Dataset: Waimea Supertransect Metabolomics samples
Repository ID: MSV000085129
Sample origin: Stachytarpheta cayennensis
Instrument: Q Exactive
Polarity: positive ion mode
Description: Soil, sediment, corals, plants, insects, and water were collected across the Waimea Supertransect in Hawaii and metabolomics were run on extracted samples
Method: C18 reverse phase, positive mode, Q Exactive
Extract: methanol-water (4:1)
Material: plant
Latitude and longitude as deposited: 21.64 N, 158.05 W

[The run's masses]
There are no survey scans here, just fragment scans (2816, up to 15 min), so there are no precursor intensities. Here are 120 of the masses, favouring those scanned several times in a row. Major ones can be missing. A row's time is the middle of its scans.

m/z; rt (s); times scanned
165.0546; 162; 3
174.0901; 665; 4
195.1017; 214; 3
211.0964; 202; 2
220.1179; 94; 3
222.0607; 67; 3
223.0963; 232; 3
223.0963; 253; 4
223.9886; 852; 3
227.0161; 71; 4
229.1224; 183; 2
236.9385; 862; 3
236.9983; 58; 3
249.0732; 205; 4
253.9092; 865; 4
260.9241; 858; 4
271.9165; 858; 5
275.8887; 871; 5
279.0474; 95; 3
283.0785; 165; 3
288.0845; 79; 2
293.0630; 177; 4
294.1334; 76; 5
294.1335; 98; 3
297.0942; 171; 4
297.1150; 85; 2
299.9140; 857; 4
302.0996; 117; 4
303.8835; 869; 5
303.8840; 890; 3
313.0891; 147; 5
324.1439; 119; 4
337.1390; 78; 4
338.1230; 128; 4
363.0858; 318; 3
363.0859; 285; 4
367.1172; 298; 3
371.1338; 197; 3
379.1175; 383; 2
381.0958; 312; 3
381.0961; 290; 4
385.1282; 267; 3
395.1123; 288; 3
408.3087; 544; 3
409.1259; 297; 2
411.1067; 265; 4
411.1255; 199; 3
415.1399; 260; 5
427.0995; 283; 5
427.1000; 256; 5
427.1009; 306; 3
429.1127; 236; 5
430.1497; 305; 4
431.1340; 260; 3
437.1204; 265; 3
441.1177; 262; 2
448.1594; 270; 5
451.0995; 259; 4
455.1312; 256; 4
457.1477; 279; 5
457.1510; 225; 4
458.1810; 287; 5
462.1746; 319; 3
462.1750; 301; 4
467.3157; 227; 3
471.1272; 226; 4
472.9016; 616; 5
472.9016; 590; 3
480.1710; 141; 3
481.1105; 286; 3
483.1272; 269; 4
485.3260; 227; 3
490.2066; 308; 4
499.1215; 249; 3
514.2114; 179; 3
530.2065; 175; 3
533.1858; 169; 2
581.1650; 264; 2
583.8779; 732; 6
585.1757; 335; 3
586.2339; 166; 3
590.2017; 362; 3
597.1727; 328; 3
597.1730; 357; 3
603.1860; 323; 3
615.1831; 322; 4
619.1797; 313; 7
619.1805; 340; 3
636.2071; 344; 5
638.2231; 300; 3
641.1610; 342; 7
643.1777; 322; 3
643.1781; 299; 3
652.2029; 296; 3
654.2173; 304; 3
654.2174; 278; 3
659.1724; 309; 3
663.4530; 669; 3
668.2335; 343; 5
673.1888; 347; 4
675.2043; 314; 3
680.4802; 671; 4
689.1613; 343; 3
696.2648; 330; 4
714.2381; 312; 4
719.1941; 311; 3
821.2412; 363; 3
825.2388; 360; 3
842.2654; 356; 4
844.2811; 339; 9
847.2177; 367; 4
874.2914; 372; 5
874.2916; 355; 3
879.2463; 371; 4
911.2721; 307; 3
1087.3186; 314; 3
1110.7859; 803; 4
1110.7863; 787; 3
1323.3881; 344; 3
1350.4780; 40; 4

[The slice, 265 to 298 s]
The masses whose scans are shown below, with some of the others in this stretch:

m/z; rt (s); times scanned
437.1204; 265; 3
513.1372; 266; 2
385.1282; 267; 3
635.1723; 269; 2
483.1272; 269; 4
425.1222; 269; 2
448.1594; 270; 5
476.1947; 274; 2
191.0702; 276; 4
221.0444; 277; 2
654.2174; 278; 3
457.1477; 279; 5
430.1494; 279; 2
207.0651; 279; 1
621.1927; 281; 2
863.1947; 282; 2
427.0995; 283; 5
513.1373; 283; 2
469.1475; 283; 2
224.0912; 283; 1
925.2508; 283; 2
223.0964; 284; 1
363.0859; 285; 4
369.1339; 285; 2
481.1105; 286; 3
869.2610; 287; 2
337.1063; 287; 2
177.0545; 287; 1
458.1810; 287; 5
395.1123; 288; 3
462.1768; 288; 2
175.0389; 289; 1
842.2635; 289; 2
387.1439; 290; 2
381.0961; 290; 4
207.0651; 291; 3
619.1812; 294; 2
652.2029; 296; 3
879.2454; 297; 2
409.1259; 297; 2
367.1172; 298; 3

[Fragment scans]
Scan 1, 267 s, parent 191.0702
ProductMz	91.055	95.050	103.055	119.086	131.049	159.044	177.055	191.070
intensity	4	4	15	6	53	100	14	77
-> Composition C11H11O3+; not identified further. Confidence 1.00.
Annotated peaks:
- 91.055: C7H7+
- 95.050: C6H7O+ (C5H4O2 lost)
- 103.055: C8H7+ (C3H4O3 lost)
- 119.086: C9H11+ (C2O3 lost)
- 131.049: C9H7O+ (C2H4O2 lost)
- 159.044: C10H7O2+ (CH4O lost)
- 177.055: C10H9O3+ (CH2 lost)
- 191.070: C11H11O3+ precursor

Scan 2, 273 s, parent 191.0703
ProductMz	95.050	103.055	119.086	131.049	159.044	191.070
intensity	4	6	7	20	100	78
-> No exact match. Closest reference: Sinapyl alcohol, COc1cc(C=CCO)cc(OC)c1O ([M+H-H2O]+ 193.0859), shifted by -2.0157 (-H2). That gives C11H11O3+. The formula is firmer than the structure.
Annotated peaks:
- 95.050: C6H7O+ (C5H4O2 lost)
- 103.055: C8H7+ (C3H4O3 lost)
- 119.086: C9H11+ (C2O3 lost)
- 131.049: C9H7O+ (C2H4O2 lost)
- 159.044: C10H7O2+ (CH4O lost)
- 191.070: C11H11O3+ precursor

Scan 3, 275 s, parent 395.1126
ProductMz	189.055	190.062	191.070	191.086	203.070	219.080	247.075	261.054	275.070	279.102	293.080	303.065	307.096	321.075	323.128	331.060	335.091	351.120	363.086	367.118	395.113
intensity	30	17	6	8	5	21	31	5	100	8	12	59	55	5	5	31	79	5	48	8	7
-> Composition C22H19O7+; not identified further. Confidence 0.94.
Annotated peaks:
- 189.055: C11H9O3+
- 190.062: C11H10O3+•
- 191.070: C11H11O3+
- 191.086: C15H11+
- 219.080: C16H11O+
- 247.075: C17H11O2+
- 275.070: C18H11O3+
- 279.102: C18H15O3+
- 303.065: C19H11O4+ (C3H8O3 lost)
- 323.128: C20H19O4+ (C2O3 lost)
- 367.118: C21H19O6+ (CO lost)
- 395.113: C22H19O7+ precursor

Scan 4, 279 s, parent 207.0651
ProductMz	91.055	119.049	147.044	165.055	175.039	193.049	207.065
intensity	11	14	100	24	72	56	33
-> Composition C11H11O4+; not identified further. Confidence 1.00.
Annotated peaks:
- 91.055: C7H7+
- 119.049: C8H7O+ (C3H4O3 lost)
- 147.044: C9H7O2+ (C2H4O2 lost)
- 165.055: C9H9O3+ (C2H2O lost)
- 175.039: C10H7O3+ (CH4O lost)
- 193.049: C10H9O4+ (CH2 lost)
- 207.065: C11H11O4+ precursor

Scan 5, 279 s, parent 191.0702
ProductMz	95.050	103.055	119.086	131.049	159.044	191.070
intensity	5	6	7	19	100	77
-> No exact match. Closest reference: Sinapyl alcohol, COc1cc(C=CCO)cc(OC)c1O ([M+H-H2O]+ 193.0859), shifted by -2.0157 (-H2). Ion formula C11H11O3+. The scaffold is a hypothesis.
Annotated peaks:
- 95.050: C6H7O+ (C5H4O2 lost)
- 103.055: C8H7+ (C3H4O3 lost)
- 119.086: C9H11+ (C2O3 lost)
- 131.049: C9H7O+ (C2H4O2 lost)
- 159.044: C10H7O2+ (CH4O lost)
- 191.070: C11H11O3+ precursor

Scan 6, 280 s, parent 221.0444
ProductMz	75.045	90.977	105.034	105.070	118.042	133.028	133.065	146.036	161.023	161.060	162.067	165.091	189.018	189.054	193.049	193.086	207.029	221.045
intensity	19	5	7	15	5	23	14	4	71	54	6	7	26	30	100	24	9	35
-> Composition C11H9O5+; not identified further. Confidence 1.00.
Annotated peaks:
- 105.034: C7H5O+
- 105.070: C8H9+
- 133.028: C8H5O2+ (C3H4O3 lost)
- 133.065: C9H9O+ (C2O4 lost)
- 161.023: C9H5O3+ (C2H4O2 lost)
- 193.049: C10H9O4+ (CO lost)
- 207.029: C10H7O5+ (CH2 lost)
- 221.045: C11H9O5+ precursor

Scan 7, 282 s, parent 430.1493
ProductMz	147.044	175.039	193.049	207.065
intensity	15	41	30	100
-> Composition C22H24NO8+; not identified further. Confidence 0.98.
Annotated peaks:
- 147.044: C9H7O2+
- 175.039: C10H7O3+
- 193.049: C10H9O4+
- 207.065: C11H11O4+

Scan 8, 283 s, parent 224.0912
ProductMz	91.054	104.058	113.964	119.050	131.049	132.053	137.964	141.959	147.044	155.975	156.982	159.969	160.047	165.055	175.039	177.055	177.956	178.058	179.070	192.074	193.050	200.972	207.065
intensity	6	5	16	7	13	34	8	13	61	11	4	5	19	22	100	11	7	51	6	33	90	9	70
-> Composition C11H14NO4+; not identified further. Confidence 1.00.
Annotated peaks:
- 91.054: C7H7+
- 119.050: C8H7O+
- 131.049: C9H7O+ (C2H7NO3 lost)
- 147.044: C9H7O2+ (C2H7NO2 lost)
- 165.055: C9H9O3+ (C2H5NO lost)
- 175.039: C10H7O3+
- 177.055: C10H9O3+ (CH5NO lost)
- 179.070: C10H11O3+ (CH3NO lost)
- 193.050: C10H9O4+ (CH5N lost)
- 207.065: C11H11O4+ (NH3 lost)

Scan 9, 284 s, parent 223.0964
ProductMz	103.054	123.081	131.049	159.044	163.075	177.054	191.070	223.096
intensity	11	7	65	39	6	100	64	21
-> Likely formula C12H14O4 ([M+H]+, ion C12H15O4+). Confidence 0.91.
Ranked candidates for C12H14O4 [M+H]+:
- dimethyl 2-benzylpropanedioate, COC(=O)C(Cc1ccccc1)C(=O)OC: 0.06
- dimethyl 3,3a,6,6a-tetrahydropentalene-1,4-dicarboxylate, COC(=O)C1=CCC2C(C(=O)OC)=CCC12: 0.04
- something else: 0.90
Annotated peaks:
- 103.054: C8H7+
- 123.081: C8H11O+
- 131.049: C9H7O+ (C3H8O3 lost)
- 159.044: C10H7O2+
- 163.075: C10H11O2+ (C2H4O2 lost)
- 177.054: C10H9O3+ (C2H6O lost)
- 191.070: C11H11O3+ (CH4O lost)
- 223.096: C12H15O4+ precursor

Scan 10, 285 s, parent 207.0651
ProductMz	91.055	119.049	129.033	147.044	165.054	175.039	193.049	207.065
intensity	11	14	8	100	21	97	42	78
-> Composition C11H11O4+; not identified further. Confidence 1.00.
Annotated peaks:
- 91.055: C7H7+
- 119.049: C8H7O+ (C3H4O3 lost)
- 129.033: C9H5O+ (C2H6O3 lost)
- 147.044: C9H7O2+ (C2H4O2 lost)
- 165.054: C9H9O3+ (C2H2O lost)
- 175.039: C10H7O3+ (CH4O lost)
- 193.049: C10H9O4+ (CH2 lost)
- 207.065: C11H11O4+ precursor

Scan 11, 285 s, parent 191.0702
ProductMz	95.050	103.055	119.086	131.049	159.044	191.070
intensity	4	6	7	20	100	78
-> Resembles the [M+H-H2O]+ spectrum of Sinapyl alcohol (COc1cc(C=CCO)cc(OC)c1O, m/z 193.0859); the precursor differs by -H2. That gives C11H11O3+. The link is tentative.
Annotated peaks:
- 95.050: C6H7O+ (C5H4O2 lost)
- 103.055: C8H7+ (C3H4O3 lost)
- 119.086: C9H11+ (C2O3 lost)
- 131.049: C9H7O+ (C2H4O2 lost)
- 159.044: C10H7O2+ (CH4O lost)
- 191.070: C11H11O3+ precursor

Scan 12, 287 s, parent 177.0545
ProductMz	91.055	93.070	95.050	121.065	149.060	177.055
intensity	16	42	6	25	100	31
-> Composition C10H9O3+; not identified further. Confidence 1.00. Likely class: Benzofurans.
Annotated peaks:
- 91.055: C7H7+ (C3H2O3 lost)
- 93.070: C7H9+ (C3O3 lost)
- 95.050: C6H7O+ (C4H2O2 lost)
- 121.065: C8H9O+ (C2O2 lost)
- 149.060: C9H9O2+ (CO lost)
- 177.055: C10H9O3+ precursor

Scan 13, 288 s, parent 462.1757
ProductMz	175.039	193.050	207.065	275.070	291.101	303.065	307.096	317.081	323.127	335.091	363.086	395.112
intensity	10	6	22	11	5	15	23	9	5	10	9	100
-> Likely formula C23H24O9 ([M+NH4]+, ion C23H28NO9+). Confidence 0.98.
Annotated peaks:
- 175.039: C10H7O3+
- 193.050: C10H9O4+
- 207.065: C11H11O4+
- 317.081: C20H13O4+
- 335.091: C20H15O5+
- 363.086: C21H15O6+
- 395.112: C22H19O7+

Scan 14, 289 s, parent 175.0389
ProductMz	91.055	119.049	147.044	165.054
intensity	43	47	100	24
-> Composition C10H7O3+; not identified further. Confidence 1.00.
Annotated peaks:
- 91.055: C7H7+ (C3O3 lost)
- 119.049: C8H7O+ (C2O2 lost)
- 147.044: C9H7O2+ (CO lost)

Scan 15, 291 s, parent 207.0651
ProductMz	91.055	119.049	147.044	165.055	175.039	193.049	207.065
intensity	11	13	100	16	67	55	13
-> Composition C11H11O4+; not identified further. Confidence 1.00.
Annotated peaks:
- 91.055: C7H7+
- 119.049: C8H7O+ (C3H4O3 lost)
- 147.044: C9H7O2+ (C2H4O2 lost)
- 165.055: C9H9O3+ (C2H2O lost)
- 175.039: C10H7O3+ (CH4O lost)
- 193.049: C10H9O4+ (CH2 lost)
- 207.065: C11H11O4+ precursor

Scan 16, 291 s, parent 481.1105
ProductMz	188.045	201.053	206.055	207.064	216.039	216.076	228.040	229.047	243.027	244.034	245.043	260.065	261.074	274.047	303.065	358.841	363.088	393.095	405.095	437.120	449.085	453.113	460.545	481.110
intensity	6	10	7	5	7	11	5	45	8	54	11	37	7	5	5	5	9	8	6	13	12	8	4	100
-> Likely formula C23H22O10 ([M+Na]+, ion C23H22NaO10+). Confidence 0.94.
Annotated peaks:
- 188.045: C9H9NaO3+•
- 201.053: C10H10NaO3+
- 206.055: C9H11NaO4+•
- 216.039: C10H9NaO4+•
- 216.076: C11H13NaO3+•
- 229.047: C11H10NaO4+
- 243.027: C11H8NaO5+
- 244.034: C11H9NaO5+•
- 245.043: C11H10NaO5+
- 260.065: C12H13NaO5+•
- 261.074: C12H14NaO5+
- 363.088: C21H15O6+
- 393.095: C20H18NaO7+ (C3H4O3 lost)
- 405.095: C21H18NaO7+ (C2H4O3 lost)
- 449.085: C22H18NaO9+ (CH4O lost)
- 481.110: C23H22NaO10+ precursor

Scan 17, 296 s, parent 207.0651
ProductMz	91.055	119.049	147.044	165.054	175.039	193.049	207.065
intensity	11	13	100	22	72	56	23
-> Composition C11H11O4+; not identified further. Confidence 1.00.
Annotated peaks:
- 91.055: C7H7+
- 119.049: C8H7O+ (C3H4O3 lost)
- 147.044: C9H7O2+ (C2H4O2 lost)
- 165.054: C9H9O3+ (C2H2O lost)
- 175.039: C10H7O3+ (CH4O lost)
- 193.049: C10H9O4+ (CH2 lost)
- 207.065: C11H11O4+ precursor

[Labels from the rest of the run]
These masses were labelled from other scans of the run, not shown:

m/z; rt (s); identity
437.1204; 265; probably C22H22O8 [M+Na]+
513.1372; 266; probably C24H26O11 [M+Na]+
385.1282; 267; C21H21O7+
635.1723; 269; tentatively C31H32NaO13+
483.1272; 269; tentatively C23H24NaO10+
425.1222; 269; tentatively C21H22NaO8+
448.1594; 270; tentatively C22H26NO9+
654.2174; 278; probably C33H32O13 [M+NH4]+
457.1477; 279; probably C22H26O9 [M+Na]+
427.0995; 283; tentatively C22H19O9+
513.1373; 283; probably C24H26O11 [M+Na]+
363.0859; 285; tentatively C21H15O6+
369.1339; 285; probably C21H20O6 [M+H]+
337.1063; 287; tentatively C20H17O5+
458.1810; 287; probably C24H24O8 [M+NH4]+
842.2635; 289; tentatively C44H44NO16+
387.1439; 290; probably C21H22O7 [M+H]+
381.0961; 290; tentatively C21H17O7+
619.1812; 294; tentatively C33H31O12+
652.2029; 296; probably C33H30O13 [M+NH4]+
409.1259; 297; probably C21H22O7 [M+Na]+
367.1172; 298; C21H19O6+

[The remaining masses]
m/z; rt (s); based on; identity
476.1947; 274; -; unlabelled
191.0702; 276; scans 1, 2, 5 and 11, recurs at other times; C11H11O3+ (perhaps background, or a peak's tail)
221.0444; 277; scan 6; C11H9O5+
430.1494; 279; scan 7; C22H24NO8+
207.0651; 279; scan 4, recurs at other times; C11H11O4+ (perhaps background, or a peak's tail)
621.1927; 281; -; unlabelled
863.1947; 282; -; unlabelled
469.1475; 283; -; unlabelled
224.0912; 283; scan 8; C11H14NO4+
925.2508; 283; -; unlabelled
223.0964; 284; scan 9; probably C12H14O4 [M+H]+
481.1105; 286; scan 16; probably C23H22O10 [M+Na]+
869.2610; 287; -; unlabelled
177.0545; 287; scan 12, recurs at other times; C10H9O3+ (perhaps background, or a peak's tail)
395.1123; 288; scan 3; C22H19O7+
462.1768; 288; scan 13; probably C23H24O9 [M+NH4]+
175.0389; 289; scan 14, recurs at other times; C10H7O3+ (perhaps background, or a peak's tail)
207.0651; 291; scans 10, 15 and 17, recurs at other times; C11H11O4+ (perhaps background, or a peak's tail)
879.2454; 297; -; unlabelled